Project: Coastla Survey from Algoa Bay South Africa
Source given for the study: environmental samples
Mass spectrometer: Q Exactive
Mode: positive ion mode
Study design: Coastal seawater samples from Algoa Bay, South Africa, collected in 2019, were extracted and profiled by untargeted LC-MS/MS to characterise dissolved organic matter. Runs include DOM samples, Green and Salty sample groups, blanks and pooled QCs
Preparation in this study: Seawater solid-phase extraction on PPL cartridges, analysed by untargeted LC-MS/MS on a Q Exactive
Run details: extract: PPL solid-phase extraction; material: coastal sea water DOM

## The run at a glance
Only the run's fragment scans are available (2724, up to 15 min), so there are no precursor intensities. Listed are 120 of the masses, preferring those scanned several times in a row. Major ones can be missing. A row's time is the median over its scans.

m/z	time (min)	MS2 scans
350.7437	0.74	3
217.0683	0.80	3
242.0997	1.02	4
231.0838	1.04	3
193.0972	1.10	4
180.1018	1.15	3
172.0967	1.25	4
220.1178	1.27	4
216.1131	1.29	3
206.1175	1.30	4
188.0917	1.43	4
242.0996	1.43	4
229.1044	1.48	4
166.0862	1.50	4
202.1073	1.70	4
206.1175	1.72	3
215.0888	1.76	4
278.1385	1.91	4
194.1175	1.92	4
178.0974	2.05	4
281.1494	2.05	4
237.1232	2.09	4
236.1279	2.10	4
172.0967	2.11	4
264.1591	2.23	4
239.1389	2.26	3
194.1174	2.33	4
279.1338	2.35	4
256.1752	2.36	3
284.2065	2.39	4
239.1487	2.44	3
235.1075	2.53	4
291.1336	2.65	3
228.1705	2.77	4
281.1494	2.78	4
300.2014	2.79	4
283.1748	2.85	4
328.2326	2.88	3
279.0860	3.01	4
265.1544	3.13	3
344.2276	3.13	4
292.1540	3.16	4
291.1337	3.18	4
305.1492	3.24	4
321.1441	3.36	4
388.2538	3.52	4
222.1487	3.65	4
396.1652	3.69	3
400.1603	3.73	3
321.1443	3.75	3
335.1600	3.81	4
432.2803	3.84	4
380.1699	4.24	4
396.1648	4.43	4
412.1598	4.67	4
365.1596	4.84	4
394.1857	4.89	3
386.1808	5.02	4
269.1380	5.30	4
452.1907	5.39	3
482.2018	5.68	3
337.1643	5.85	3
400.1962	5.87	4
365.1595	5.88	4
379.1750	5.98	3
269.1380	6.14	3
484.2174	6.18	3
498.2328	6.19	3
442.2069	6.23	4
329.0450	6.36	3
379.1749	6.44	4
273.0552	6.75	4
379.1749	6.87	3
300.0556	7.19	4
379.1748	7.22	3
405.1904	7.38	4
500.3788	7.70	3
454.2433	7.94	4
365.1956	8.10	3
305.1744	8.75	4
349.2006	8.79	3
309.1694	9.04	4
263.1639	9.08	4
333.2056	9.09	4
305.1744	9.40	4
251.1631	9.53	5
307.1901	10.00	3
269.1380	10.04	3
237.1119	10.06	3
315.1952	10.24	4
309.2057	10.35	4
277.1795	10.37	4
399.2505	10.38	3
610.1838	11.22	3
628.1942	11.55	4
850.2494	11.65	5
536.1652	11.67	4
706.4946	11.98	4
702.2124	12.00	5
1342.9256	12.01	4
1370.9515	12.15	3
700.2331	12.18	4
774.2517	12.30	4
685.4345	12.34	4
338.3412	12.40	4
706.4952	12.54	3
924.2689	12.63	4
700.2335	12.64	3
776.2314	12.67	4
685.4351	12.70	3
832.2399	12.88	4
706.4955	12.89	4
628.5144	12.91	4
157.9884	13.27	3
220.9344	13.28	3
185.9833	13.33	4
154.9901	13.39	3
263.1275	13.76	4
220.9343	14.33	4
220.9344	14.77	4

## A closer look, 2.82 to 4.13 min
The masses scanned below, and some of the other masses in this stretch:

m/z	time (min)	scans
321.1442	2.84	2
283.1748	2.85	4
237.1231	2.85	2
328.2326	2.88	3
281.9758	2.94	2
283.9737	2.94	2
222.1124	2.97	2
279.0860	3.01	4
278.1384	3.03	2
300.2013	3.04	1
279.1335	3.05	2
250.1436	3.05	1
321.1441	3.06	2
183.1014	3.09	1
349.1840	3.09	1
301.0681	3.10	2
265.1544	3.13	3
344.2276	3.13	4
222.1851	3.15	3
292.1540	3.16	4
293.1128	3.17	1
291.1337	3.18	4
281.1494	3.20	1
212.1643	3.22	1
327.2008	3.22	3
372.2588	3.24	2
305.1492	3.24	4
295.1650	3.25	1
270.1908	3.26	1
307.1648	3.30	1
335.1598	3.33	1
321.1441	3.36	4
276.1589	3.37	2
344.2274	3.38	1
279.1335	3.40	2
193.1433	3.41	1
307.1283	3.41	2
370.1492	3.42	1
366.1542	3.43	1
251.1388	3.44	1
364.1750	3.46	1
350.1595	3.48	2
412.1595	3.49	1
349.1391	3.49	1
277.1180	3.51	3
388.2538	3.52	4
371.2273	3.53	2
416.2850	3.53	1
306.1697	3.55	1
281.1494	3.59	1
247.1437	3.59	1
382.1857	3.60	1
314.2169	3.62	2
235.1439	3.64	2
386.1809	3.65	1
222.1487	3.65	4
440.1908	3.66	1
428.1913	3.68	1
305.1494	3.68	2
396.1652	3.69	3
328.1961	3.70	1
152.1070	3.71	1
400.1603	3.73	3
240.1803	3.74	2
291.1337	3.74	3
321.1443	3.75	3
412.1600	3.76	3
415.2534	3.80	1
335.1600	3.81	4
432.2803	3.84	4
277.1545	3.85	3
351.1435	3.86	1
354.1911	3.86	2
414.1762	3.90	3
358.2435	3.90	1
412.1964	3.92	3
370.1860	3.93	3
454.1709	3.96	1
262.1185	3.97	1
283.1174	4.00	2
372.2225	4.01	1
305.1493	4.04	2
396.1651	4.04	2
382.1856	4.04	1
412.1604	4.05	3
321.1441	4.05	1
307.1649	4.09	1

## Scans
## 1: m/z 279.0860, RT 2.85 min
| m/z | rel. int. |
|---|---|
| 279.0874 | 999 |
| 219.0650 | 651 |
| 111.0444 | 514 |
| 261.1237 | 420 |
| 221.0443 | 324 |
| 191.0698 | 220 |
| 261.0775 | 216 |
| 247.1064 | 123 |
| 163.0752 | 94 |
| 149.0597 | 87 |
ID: Likely formula C14H14O6 ([M+H]+, ion C14H15O6+). This scan alone may not settle the call. Confidence 0.88.
Peaks:
m/z 279.0874 C14H15O6+ (precursor)
m/z 221.0443 C11H9O5+ (C3H6O lost)
m/z 219.0650 C12H11O4+ (C2H4O2 lost)
m/z 191.0698 C11H11O3+ (C3H4O3 lost)
m/z 163.0752 C10H11O2+
m/z 149.0597 C9H9O2+
m/z 111.0444 C6H7O2+

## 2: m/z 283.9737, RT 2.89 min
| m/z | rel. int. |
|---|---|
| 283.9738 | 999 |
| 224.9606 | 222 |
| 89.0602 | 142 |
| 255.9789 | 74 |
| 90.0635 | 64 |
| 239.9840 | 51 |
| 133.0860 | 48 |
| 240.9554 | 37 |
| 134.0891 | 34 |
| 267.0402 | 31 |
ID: Precursor loses CO to 255.9789, CO2 to 239.9840. No formula scored well. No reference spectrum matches.

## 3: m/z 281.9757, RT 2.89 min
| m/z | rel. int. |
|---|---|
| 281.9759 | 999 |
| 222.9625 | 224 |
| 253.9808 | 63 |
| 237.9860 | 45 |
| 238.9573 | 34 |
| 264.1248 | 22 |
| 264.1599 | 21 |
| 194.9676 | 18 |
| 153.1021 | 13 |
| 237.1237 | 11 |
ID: Likely formula C11H8BrNO3 ([M+H]+, ion C11H9BrNO3+). Confidence 0.97.
Peaks:
m/z 281.9759 C11H9BrNO3+ (precursor)
m/z 253.9808 C10H9BrNO2+ (CO lost)
m/z 238.9573 C9H6BrNO2+•
m/z 237.9860 C10H9BrNO+ (CO2 lost)
m/z 222.9625 C9H6BrNO+•

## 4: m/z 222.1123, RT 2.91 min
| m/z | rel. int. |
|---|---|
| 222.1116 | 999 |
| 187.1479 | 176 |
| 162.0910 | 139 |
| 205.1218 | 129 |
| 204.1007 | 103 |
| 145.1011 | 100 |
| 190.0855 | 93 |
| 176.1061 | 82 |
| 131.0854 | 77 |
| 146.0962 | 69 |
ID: Likely formula C12H15NO3 ([M+H]+, ion C12H16NO3+). Confidence 0.72.
Peaks:
m/z 222.1116 C12H16NO3+ (precursor)
m/z 190.0855 C11H12NO2+ (CH4O lost)
m/z 176.1061 C11H14NO+ (CH2O2 lost)
m/z 162.0910 C10H12NO+ (C2H4O2 lost)
m/z 146.0962 C10H12N+ (C2H4O3 lost)
m/z 131.0854 C10H11+ (C2H5NO3 lost)

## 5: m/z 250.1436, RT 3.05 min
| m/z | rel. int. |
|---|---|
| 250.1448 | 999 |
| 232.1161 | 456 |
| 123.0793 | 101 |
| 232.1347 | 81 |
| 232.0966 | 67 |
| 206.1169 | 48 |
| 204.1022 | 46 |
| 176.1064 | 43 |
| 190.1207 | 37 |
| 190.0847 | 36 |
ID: Tentative composition C14H20NO3+.

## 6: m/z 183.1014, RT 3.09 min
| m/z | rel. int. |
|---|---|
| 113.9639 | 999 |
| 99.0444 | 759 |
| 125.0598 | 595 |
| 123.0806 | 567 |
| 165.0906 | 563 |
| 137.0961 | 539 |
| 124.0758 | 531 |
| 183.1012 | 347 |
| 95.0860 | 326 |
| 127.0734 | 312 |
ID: Likely formula C10H14O3 ([M+H]+, ion C10H15O3+). Confidence 0.82.
Peaks:
m/z 183.1012 C10H15O3+ (precursor)
m/z 165.0906 C10H13O2+ (H2O lost)
m/z 137.0961 C9H13O+ (CH2O2 lost)
m/z 125.0598 C7H9O2+ (C3H6O lost)
m/z 99.0444 C5H7O2+ (C5H8O lost)
m/z 95.0860 C7H11+ (C3H4O3 lost)

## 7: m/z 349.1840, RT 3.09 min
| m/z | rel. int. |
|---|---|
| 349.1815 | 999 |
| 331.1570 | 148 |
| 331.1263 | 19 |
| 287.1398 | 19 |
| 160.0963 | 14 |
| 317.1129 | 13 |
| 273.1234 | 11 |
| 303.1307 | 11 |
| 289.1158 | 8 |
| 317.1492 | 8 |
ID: No formula scored well. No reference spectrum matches.

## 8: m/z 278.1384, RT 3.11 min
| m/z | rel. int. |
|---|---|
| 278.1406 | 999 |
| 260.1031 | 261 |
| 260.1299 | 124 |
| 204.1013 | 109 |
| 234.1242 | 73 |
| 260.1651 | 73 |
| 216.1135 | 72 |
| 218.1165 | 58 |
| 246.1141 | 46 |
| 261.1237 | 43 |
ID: Precursor loses C2H4O2 to 218.1165. No formula scored well. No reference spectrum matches.

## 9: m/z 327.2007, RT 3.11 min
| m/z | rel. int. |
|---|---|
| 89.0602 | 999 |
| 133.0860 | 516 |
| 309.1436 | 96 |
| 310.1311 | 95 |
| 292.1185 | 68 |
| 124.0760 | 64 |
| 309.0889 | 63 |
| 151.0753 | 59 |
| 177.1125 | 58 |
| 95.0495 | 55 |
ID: Tentatively heptaethylene glycol, OCCOCCOCCOCCOCCOCCOCCO (C14H30O8, [M+H]+). Confidence 0.62. Likely class: Organooxygen compounds.
Ranked candidates for C14H30O8 [M+H]+:
heptaethylene glycol, OCCOCCOCCOCCOCCOCCOCCO 0.62
something else 0.38
Peaks:
m/z 177.1125 C8H17O4+
m/z 151.0753 C9H11O2+
m/z 95.0495 C6H7O+
m/z 89.0602 C4H9O2+

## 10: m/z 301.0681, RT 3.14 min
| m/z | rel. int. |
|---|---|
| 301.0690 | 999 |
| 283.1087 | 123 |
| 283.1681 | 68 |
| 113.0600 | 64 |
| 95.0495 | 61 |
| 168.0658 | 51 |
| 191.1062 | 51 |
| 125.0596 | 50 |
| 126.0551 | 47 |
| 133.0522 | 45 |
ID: Small ions: 168.0658 C8H10NO3+, 126.0551 C6H8NO2+, 125.0596 C7H9O2+, 113.0600 C6H9O2+, 95.0495 C6H7O+. No formula scored well. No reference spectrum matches.

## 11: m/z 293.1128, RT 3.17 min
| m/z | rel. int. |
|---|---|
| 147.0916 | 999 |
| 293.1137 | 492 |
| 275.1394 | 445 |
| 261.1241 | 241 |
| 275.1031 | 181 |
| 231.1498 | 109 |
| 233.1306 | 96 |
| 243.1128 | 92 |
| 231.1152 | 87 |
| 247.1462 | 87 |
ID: Likely formula C14H16N2O5 ([M+H]+, ion C14H17N2O5+). Confidence 0.95.
Peaks:
m/z 293.1137 C14H17N2O5+ (precursor)
m/z 275.1031 C14H15N2O4+ (H2O lost)
m/z 147.0916 C9H11N2+

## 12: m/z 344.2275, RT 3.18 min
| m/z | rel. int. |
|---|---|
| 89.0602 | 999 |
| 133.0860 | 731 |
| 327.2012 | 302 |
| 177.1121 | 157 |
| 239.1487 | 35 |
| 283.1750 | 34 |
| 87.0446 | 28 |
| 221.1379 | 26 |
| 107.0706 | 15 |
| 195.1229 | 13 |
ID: Best structure, with high confidence: heptaethylene glycol, OCCOCCOCCOCCOCCOCCOCCO (C14H30O8, [M+NH4]+). Confidence 0.96. Likely class: Organooxygen compounds.
Ranked candidates for C14H30O8 [M+NH4]+:
heptaethylene glycol, OCCOCCOCCOCCOCCOCCOCCO 0.96
something else 0.04
Peaks:
m/z 327.2012 C14H31O8+ (NH3 lost)
m/z 177.1121 C8H17O4+ from *CCOCCOCCOCCO
m/z 89.0602 C4H9O2+ from *CCOCCO

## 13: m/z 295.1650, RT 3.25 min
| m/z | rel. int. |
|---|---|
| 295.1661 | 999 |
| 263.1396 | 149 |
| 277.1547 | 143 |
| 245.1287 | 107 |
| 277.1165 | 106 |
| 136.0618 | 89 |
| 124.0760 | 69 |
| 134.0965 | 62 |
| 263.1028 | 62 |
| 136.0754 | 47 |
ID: Likely formula C15H22N2O4 ([M+H]+, ion C15H23N2O4+). Confidence 0.83.
Peaks:
m/z 295.1661 C15H23N2O4+ (precursor)
m/z 277.1547 C15H21N2O3+ (H2O lost)
m/z 263.1396 C14H19N2O3+ (CH4O lost)
m/z 245.1287 C14H17N2O2+
m/z 136.0754 C8H10NO+
m/z 134.0965 C9H12N+
m/z 124.0760 C7H10NO+

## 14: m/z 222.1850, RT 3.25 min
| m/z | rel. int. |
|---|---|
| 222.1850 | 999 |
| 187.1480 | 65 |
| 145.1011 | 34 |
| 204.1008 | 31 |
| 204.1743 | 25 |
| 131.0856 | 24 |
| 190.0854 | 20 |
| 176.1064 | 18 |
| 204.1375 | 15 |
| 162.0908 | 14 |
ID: The ion is C14H24NO+. Confidence 0.91.
Peaks:
m/z 222.1850 C14H24NO+ (precursor)
m/z 204.1743 C14H22N+ (H2O lost)
m/z 187.1480 C14H19+ (H2O + NH3 lost)

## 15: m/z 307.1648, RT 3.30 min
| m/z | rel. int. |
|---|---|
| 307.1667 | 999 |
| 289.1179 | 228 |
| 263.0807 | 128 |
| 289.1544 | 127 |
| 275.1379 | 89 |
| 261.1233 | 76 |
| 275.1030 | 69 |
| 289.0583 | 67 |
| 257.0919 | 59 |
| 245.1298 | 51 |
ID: Tentative composition C16H23N2O4+. This spectrum alone may not be enough to confirm it.

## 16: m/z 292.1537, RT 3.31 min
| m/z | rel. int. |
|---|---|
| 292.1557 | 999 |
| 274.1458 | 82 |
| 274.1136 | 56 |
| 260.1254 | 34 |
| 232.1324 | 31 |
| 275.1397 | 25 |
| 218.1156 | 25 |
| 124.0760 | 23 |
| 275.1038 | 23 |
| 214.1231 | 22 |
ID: Tentative composition C16H22NO4+. Confidence 0.81.
Peaks:
m/z 292.1557 C16H22NO4+ (precursor)
m/z 232.1324 C14H18NO2+ (C2H4O2 lost)
m/z 214.1231 C14H16NO+ (C2H6O3 lost)
m/z 124.0760 C7H10NO+

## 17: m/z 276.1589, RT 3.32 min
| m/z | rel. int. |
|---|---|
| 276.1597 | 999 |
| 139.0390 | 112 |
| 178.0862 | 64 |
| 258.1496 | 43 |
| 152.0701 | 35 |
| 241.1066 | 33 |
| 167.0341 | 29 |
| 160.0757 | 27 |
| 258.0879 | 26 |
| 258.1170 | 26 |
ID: The ion is C16H22NO3+. Confidence 0.99.
Peaks:
m/z 276.1597 C16H22NO3+ (precursor)
m/z 258.1496 C16H20NO2+ (H2O lost)
m/z 178.0862 C10H12NO2+ (C6H10O lost)
m/z 160.0757 C10H10NO+
m/z 152.0701 C8H10NO2+
m/z 139.0390 C7H7O3+

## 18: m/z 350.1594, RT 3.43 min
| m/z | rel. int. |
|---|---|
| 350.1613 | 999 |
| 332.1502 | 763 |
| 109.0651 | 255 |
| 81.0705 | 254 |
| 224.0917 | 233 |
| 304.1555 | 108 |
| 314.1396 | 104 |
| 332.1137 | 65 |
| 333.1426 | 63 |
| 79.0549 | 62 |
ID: The ion is C18H24NO6+. Confidence 1.00.
Peaks:
m/z 350.1613 C18H24NO6+ (precursor)
m/z 332.1502 C18H22NO5+ (H2O lost)
m/z 314.1396 C18H20NO4+ (2 H2O lost)
m/z 224.0917 C11H14NO4+
m/z 109.0651 C7H9O+
m/z 81.0705 C6H9+
m/z 79.0549 C6H7+

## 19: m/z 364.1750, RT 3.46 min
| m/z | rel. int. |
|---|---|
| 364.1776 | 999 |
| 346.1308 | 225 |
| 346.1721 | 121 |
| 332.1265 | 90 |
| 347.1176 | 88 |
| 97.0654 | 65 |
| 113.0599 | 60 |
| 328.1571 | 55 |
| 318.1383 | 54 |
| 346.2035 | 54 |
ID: Tentative composition C19H26NO6+. Confidence 0.59.
Peaks:
m/z 364.1776 C19H26NO6+ (precursor)
m/z 332.1265 C18H20O6+•
m/z 113.0599 C6H9O2+
m/z 97.0654 C6H9O+

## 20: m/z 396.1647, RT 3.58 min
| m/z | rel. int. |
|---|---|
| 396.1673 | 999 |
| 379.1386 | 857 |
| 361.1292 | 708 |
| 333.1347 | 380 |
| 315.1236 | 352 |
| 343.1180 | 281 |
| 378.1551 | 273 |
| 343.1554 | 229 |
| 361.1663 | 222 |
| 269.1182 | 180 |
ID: The ion is C19H26NO8+. Confidence 1.00.
Peaks:
m/z 396.1673 C19H26NO8+ (precursor)
m/z 379.1386 C19H23O8+ (NH3 lost)
m/z 378.1551 C19H24NO7+ (H2O lost)
m/z 361.1292 C19H21O7+ (H2O + NH3 lost)
m/z 343.1180 C19H19O6+ (2 H2O + NH3 lost)
m/z 315.1236 C18H19O5+
m/z 269.1182 C17H17O3+

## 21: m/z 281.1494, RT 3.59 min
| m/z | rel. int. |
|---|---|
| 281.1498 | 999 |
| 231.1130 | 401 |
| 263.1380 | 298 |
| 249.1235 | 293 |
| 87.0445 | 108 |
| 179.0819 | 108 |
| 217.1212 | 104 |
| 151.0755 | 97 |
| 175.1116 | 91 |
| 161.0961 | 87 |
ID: Tentative composition C14H21N2O4+. Confidence 0.84.
Peaks:
m/z 281.1498 C14H21N2O4+ (precursor)
m/z 249.1235 C13H17N2O3+ (CH4O lost)
m/z 231.1130 C13H15N2O2+
m/z 179.0819 C9H11N2O2+
m/z 175.1116 C12H15O+
m/z 151.0755 C9H11O2+
m/z 87.0445 C4H7O2+

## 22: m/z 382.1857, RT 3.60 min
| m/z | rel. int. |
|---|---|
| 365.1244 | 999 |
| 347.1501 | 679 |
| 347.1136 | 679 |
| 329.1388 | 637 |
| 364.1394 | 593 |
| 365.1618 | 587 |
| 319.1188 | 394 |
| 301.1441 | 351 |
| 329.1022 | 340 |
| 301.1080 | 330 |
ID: Precursor loses H2O + NH3 to 347.1501. No formula scored well. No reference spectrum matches.

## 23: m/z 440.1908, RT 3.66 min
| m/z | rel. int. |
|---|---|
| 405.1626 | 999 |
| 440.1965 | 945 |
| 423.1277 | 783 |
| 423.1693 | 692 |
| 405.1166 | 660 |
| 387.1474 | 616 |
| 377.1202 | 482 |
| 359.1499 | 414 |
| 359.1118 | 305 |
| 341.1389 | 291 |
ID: No formula scored well. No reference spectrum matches.

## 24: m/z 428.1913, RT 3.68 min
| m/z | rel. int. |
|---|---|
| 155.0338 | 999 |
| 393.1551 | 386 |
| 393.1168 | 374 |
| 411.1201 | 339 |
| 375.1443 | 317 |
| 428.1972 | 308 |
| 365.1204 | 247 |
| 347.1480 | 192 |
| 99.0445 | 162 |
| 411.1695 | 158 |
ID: Likely formula C20H26O9 ([M+NH4]+, ion C20H30NO9+). Confidence 0.90.
Peaks:
m/z 393.1551 C20H25O8+ (H2O + NH3 lost)
m/z 375.1443 C20H23O7+ (2 H2O + NH3 lost)
m/z 155.0338 C7H7O4+
m/z 99.0445 C5H7O2+

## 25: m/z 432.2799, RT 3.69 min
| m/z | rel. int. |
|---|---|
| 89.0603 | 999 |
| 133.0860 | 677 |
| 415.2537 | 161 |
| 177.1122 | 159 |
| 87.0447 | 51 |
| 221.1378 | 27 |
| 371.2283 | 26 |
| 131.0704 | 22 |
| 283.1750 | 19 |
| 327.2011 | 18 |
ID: [M+NH4]+ of C18H38O10, probably Nonaethylene glycol, OCCOCCOCCOCCOCCOCCOCCOCCOCCO. Confidence 0.88. Likely class: Organooxygen compounds.
Ranked candidates for C18H38O10 [M+NH4]+:
Nonaethylene glycol, OCCOCCOCCOCCOCCOCCOCCOCCOCCO 0.88
something else 0.12
Peaks:
m/z 415.2537 C18H39O10+ (NH3 lost)
m/z 177.1122 C8H17O4+ from *CCOCCOCCOCCO
m/z 89.0603 C4H9O2+ from *CCOCCO
m/z 87.0447 C4H7O2+

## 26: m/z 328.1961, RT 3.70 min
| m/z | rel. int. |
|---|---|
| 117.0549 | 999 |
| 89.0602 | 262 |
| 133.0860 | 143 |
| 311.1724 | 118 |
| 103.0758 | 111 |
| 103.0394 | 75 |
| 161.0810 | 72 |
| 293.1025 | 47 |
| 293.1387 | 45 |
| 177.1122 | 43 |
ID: [M+NH4]+ of C13H26O8; a weak lead is COC(=O)COCCOCCOCCOCCOCCO or something close to it. Confidence 0.52.
Ranked candidates for C13H26O8 [M+NH4]+:
COC(=O)COCCOCCOCCOCCOCCO 0.24
something else 0.76
Peaks:
m/z 177.1122 C8H17O4+
m/z 161.0810 C7H13O4+
m/z 117.0549 C5H9O3+
m/z 103.0758 C5H11O2+
m/z 103.0394 C4H7O3+
m/z 89.0602 C4H9O2+

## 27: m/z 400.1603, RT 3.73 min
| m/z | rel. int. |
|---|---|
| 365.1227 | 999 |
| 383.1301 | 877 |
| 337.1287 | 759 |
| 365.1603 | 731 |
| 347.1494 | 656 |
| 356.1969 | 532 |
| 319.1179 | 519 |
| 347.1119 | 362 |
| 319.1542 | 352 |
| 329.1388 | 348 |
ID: Likely formula C18H22O9 ([M+NH4]+, ion C18H26NO9+). Confidence 0.97.
Peaks:
m/z 365.1227 C18H21O8+ (H2O + NH3 lost)
m/z 347.1119 C18H19O7+ (2 H2O + NH3 lost)
m/z 337.1287 C17H21O7+ (CH5NO2 lost)
m/z 319.1179 C17H19O6+

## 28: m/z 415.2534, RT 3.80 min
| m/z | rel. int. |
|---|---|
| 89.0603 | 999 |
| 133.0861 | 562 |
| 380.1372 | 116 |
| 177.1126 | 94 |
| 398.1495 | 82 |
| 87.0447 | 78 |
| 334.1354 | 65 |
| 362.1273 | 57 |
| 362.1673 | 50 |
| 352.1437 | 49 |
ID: Elutes with scan 25, and the two masses fit one molecule, C18H38O10, as [M+NH4]+ there and [M+H]+ here. [M+H]+ of C18H38O10, probably Nonaethylene glycol, OCCOCCOCCOCCOCCOCCOCCOCCOCCO. Confidence 0.85. Likely class: Organooxygen compounds.
Ranked candidates for C18H38O10 [M+H]+:
Nonaethylene glycol, OCCOCCOCCOCCOCCOCCOCCOCCOCCO 0.85
something else 0.15
Peaks:
m/z 177.1126 C8H17O4+ from *CCOCCOCCOCCO
m/z 89.0603 C4H9O2+ from *CCOCCO
m/z 87.0447 C4H7O2+

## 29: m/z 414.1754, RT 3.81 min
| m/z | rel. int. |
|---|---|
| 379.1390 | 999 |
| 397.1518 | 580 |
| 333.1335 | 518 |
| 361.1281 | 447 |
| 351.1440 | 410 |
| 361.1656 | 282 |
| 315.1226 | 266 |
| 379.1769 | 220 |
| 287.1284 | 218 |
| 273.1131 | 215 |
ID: Precursor loses H2O + NH3 to 379.1390. No formula scored well. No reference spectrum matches.

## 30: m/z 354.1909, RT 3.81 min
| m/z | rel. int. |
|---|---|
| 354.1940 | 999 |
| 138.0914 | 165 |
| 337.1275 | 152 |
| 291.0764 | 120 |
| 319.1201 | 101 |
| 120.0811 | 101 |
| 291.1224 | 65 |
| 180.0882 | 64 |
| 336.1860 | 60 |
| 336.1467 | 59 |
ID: Small ions: 138.0914 C8H12NO+, 120.0811 C8H10N+. Often a marker: 120.0811 (phenylalanine immonium); isomers are possible. No formula scored well. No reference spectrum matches.

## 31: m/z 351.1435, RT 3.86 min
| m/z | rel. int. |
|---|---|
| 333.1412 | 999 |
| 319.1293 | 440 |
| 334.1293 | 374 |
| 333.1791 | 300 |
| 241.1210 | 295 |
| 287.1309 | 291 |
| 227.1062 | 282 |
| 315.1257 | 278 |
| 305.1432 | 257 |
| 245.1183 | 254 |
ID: No formula scored well. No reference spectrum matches.

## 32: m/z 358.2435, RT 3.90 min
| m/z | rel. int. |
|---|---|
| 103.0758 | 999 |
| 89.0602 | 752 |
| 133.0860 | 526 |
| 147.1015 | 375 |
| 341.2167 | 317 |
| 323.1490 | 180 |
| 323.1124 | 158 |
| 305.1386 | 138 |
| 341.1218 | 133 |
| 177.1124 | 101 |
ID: [M+NH4]+ of C15H32O8; a weak lead is COCCOCCOCCOCCOCCOCCOCCO or something close to it. Confidence 0.51. Likely class: Organooxygen compounds.
Ranked candidates for C15H32O8 [M+NH4]+:
COCCOCCOCCOCCOCCOCCOCCO 0.40
something else 0.60
Peaks:
m/z 341.2167 C15H33O8+ (NH3 lost)
m/z 177.1124 C8H17O4+
m/z 147.1015 C7H15O3+
m/z 103.0758 C5H11O2+
m/z 89.0602 C4H9O2+

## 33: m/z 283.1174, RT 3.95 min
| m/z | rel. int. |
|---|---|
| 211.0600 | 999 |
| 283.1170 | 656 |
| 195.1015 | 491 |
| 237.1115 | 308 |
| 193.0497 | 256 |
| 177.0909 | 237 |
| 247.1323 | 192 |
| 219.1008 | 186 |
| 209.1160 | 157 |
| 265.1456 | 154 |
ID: The ion is C14H19O6+. Confidence 0.99.
Ranked candidates for C14H18O6 [M+H]+:
CC1CCC2C(=O)C(=O)OC3OC4(C)CCC1C32OO4 0.10
something else 0.90
Peaks:
m/z 283.1170 C14H19O6+ (precursor)
m/z 237.1115 C13H17O4+ (CH2O2 lost)
m/z 219.1008 C13H15O3+ (CH2O2 + H2O lost)
m/z 211.0600 C10H11O5+ (C4H8O lost)
m/z 195.1015 C11H15O3+ (C3H4O3 lost)
m/z 193.0497 C10H9O4+ (C4H10O2 lost)
m/z 177.0909 C11H13O2+

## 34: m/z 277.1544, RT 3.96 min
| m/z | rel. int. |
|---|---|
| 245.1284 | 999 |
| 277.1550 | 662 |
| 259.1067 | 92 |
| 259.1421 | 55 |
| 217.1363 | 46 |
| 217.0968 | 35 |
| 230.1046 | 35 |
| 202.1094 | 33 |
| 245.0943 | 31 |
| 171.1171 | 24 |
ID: Tentative composition C15H21N2O3+. Confidence 0.74.
Ranked candidates for C15H20N2O3 [M+H]+:
COC12ONC(c3ccccc3O)C1N1CCC2CC1 0.18
something else 0.82
Peaks:
m/z 277.1550 C15H21N2O3+ (precursor)
m/z 245.1284 C14H17N2O2+ (CH4O lost)

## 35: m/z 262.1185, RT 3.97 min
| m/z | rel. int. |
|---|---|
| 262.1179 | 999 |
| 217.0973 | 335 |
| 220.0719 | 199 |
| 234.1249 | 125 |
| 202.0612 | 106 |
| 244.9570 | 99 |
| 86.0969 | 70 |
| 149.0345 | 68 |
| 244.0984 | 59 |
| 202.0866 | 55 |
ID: [M+H]+ of C13H15N3O3, probably Imazapyr, CC(C)C1(C)NC(c2ncccc2C(=O)O)=NC1=O. Confidence 0.79. Likely class: Carboxylic acids and derivatives.
Ranked candidates for C13H15N3O3 [M+H]+:
Imazapyr, CC(C)C1(C)NC(c2ncccc2C(=O)O)=NC1=O 0.79
something else 0.21
Peaks:
m/z 262.1179 C13H16N3O3+ (precursor)
m/z 220.0719 C10H10N3O3+ (C3H6 lost)
m/z 217.0973 C12H13N2O2+ (CH3NO lost)
m/z 202.0866 C12H12NO2+ (CH4N2O lost)
m/z 202.0612 C10H8N3O2+ (C3H8O lost)
m/z 149.0345 C7H5N2O2+
m/z 86.0969 C5H12N+

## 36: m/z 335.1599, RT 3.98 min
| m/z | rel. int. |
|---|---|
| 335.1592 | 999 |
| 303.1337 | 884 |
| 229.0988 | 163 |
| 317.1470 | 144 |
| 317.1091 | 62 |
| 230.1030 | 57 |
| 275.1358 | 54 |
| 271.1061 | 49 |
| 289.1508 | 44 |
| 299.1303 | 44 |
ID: Tentative composition C17H23N2O5+. Confidence 0.52.
Peaks:
m/z 335.1592 C17H23N2O5+ (precursor)
m/z 303.1337 C16H19N2O4+ (CH4O lost)

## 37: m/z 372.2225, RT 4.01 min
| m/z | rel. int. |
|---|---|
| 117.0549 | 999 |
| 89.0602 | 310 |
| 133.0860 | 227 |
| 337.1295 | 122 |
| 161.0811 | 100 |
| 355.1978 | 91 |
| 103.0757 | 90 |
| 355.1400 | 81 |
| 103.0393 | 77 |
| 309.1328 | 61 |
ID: [M+NH4]+ of C15H30O9; a weak lead is COC(=O)COCCOCCOCCOCCOCCOCCO or something close to it. Confidence 0.51. Likely class: Carboxylic acids and derivatives.
Ranked candidates for C15H30O9 [M+NH4]+:
COC(=O)COCCOCCOCCOCCOCCOCCO 0.17
O=C(O)CCOCCOCCOCCOCCOCCOCCO 0.04
something else 0.79
Peaks:
m/z 161.0811 C7H13O4+
m/z 117.0549 C5H9O3+
m/z 103.0757 C5H11O2+
m/z 103.0393 C4H7O3+
m/z 89.0602 C4H9O2+

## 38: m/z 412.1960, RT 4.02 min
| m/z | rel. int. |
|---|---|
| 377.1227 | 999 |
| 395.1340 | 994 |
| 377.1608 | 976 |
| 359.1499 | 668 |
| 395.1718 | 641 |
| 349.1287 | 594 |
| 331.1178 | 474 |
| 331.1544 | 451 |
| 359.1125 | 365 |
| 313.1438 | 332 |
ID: No formula scored well. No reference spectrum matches.

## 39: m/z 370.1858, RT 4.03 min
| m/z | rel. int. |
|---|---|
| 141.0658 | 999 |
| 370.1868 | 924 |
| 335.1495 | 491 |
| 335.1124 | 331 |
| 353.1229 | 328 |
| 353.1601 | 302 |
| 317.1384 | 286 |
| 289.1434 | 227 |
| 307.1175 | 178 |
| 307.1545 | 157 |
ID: Likely formula C18H24O7 ([M+NH4]+, ion C18H28NO7+). Confidence 0.98.
Peaks:
m/z 370.1868 C18H28NO7+ (precursor)
m/z 353.1601 C18H25O7+ (NH3 lost)
m/z 335.1495 C18H23O6+ (H2O + NH3 lost)
m/z 317.1384 C18H21O5+ (2 H2O + NH3 lost)
m/z 307.1545 C17H23O5+ (CH5NO2 lost)
m/z 307.1175 C16H19O6+
m/z 289.1434 C17H21O4+

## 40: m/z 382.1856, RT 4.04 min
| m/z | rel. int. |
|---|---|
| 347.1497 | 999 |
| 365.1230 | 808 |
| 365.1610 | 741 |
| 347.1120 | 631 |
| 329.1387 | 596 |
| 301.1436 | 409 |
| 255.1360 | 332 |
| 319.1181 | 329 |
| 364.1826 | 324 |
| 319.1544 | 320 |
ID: Precursor loses H2O + NH3 to 347.1497. No formula scored well. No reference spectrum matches.

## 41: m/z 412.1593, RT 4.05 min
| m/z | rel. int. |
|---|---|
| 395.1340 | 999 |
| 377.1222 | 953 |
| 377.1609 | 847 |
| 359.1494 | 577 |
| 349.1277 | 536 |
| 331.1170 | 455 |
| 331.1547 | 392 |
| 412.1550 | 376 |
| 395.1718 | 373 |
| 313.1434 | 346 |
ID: Likely formula C19H22O9 ([M+NH4]+, ion C19H26NO9+). Confidence 0.89.
Peaks:
m/z 395.1340 C19H23O9+ (NH3 lost)
m/z 377.1222 C19H21O8+ (H2O + NH3 lost)
m/z 349.1277 C18H21O7+ (CH5NO2 lost)
m/z 331.1170 C18H19O6+

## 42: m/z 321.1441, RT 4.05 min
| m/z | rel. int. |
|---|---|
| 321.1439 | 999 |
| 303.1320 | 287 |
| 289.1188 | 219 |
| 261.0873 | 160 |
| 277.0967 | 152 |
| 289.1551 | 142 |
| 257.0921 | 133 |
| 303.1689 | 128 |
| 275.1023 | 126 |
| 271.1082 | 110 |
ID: Likely formula C16H20N2O5 ([M+H]+, ion C16H21N2O5+). Confidence 0.79.
Ranked candidates for C16H20N2O5 [M+H]+:
COCCNC(=O)c1onc(-c2ccc(OC)cc2)c1C(C)O 0.13
something else 0.87
Peaks:
m/z 321.1439 C16H21N2O5+ (precursor)
m/z 289.1188 C15H17N2O4+ (CH4O lost)
m/z 275.1023 C14H15N2O4+ (C2H6O lost)
m/z 271.1082 C15H15N2O3+
m/z 261.0873 C13H13N2O4+ (C3H8O lost)
m/z 257.0921 C14H13N2O3+

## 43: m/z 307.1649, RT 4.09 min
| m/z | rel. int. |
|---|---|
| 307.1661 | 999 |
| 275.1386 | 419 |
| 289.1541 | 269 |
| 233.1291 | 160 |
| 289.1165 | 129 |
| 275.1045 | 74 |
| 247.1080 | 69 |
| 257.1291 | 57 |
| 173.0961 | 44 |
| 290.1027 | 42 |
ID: The ion is C16H23N2O4+. Confidence 0.99.
Peaks:
m/z 307.1661 C16H23N2O4+ (precursor)
m/z 289.1541 C16H21N2O3+ (H2O lost)
m/z 275.1386 C15H19N2O3+ (CH4O lost)
m/z 257.1291 C15H17N2O2+
m/z 247.1080 C13H15N2O3+ (C3H8O lost)
m/z 233.1291 C13H17N2O2+ (C3H6O2 lost)

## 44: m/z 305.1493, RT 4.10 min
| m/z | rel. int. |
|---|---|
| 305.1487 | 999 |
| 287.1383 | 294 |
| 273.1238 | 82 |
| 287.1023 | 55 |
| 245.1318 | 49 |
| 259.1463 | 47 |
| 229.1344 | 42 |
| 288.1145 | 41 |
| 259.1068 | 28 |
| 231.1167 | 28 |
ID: Tentative composition C16H21N2O4+. Confidence 0.81.
Peaks:
m/z 305.1487 C16H21N2O4+ (precursor)
m/z 287.1383 C16H19N2O3+ (H2O lost)
m/z 273.1238 C15H17N2O3+ (CH4O lost)
m/z 229.1344 C14H17N2O+ (C2H4O3 lost)

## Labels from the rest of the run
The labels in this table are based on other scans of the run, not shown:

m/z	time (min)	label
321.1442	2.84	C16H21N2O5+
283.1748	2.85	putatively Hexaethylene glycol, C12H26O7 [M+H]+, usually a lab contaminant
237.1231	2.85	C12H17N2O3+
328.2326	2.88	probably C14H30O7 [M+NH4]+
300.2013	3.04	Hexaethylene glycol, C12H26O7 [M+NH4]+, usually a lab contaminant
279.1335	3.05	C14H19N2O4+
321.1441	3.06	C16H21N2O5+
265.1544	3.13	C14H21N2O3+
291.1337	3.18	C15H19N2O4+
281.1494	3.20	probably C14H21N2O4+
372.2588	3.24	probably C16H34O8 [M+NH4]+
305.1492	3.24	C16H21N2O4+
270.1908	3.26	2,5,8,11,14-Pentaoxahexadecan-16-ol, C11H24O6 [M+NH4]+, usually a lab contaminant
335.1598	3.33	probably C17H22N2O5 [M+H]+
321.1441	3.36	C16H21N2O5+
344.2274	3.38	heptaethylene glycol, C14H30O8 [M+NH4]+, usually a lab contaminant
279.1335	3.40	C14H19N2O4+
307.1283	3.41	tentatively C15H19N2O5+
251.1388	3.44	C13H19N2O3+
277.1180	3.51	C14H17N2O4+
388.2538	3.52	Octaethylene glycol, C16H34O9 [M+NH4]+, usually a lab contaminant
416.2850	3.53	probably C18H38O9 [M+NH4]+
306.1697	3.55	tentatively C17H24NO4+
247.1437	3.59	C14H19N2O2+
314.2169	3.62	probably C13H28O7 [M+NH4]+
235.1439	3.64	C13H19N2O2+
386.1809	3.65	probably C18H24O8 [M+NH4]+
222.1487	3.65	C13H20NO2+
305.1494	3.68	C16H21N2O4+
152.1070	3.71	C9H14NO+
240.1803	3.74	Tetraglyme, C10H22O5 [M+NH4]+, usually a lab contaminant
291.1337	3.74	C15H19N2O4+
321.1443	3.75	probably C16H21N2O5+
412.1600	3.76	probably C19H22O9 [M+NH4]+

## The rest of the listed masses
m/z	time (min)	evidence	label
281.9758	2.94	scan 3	probably C11H8BrNO3 [M+H]+
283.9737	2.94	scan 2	unknown
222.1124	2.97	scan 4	probably C12H15NO3 [M+H]+
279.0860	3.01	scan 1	probably C14H14O6 [M+H]+
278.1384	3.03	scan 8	unknown
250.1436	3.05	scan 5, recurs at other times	tentatively C14H20NO3+ (perhaps background, or a peak's tail)
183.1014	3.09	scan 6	probably C10H14O3 [M+H]+
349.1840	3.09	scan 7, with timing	probably [M+Na]+ of the molecule that gives 344.2276 (heptaethylene glycol), usually a lab contaminant
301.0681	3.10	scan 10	unknown
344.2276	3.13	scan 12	heptaethylene glycol, C14H30O8 [M+NH4]+, usually a lab contaminant
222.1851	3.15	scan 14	C14H24NO+
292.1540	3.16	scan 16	tentatively C16H22NO4+
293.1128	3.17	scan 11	probably C14H16N2O5 [M+H]+
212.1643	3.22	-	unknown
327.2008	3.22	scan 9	tentatively heptaethylene glycol, C14H30O8 [M+H]+, usually a lab contaminant
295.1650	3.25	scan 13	probably C15H22N2O4 [M+H]+
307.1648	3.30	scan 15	tentatively C16H23N2O4+
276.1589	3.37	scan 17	C16H22NO3+
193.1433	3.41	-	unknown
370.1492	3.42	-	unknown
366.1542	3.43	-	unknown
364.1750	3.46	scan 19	tentatively C19H26NO6+
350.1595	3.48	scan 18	C18H24NO6+
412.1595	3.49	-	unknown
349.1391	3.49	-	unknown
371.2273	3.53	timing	probably [M+H]+ of the molecule that gives 388.2538 (Octaethylene glycol), usually a lab contaminant
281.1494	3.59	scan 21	tentatively C14H21N2O4+
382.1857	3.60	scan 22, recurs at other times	unknown (perhaps background, or a peak's tail)
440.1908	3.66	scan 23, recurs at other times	unknown (perhaps background, or a peak's tail)
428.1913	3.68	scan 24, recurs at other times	probably C20H26O9 [M+NH4]+ (perhaps background, or a peak's tail)
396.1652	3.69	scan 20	C19H26NO8+
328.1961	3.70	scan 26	tentatively COC(=O)COCCOCCOCCOCCOCCO or an isomer, C13H26O8 [M+NH4]+, usually a lab contaminant
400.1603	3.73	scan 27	probably C18H22O9 [M+NH4]+
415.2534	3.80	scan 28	likely Nonaethylene glycol, C18H38O10 [M+H]+, usually a lab contaminant
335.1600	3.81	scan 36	tentatively C17H23N2O5+
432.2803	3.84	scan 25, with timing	probably [M+NH4]+ of the molecule that gives 415.2534 (likely Nonaethylene glycol), usually a lab contaminant
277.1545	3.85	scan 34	tentatively C15H21N2O3+
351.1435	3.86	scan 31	unknown
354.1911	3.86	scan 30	unknown
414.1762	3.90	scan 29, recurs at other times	unknown (perhaps background, or a peak's tail)
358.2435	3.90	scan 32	tentatively COCCOCCOCCOCCOCCOCCOCCO or an isomer, C15H32O8 [M+NH4]+, usually a lab contaminant
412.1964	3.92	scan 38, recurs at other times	unknown (perhaps background, or a peak's tail)
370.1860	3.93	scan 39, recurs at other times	probably C18H24O7 [M+NH4]+ (perhaps background, or a peak's tail)
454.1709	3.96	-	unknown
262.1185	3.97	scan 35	likely Imazapyr, C13H15N3O3 [M+H]+
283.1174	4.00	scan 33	C14H19O6+
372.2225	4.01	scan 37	tentatively COC(=O)COCCOCCOCCOCCOCCOCCO or an isomer, C15H30O9 [M+NH4]+, usually a lab contaminant
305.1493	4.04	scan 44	tentatively C16H21N2O4+
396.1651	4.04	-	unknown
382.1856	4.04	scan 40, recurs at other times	unknown (perhaps background, or a peak's tail)
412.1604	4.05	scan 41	probably C19H22O9 [M+NH4]+
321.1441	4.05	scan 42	probably C16H20N2O5 [M+H]+
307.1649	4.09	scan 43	C16H23N2O4+

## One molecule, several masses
- At 3.13 min, 2 masses probably come from one molecule, heptaethylene glycol (C14H30O8), usually a lab contaminant: 344.2276 [M+NH4]+ and 349.1840 [M+Na]+.
- At 3.52 min, 2 masses probably come from one molecule, Octaethylene glycol (C16H34O9), usually a lab contaminant: 388.2538 [M+NH4]+ and 371.2273 [M+H]+.
- At 3.80 min, 2 masses probably come from one molecule, likely Nonaethylene glycol (C18H38O10), usually a lab contaminant: 415.2534 [M+H]+ and 432.2803 [M+NH4]+.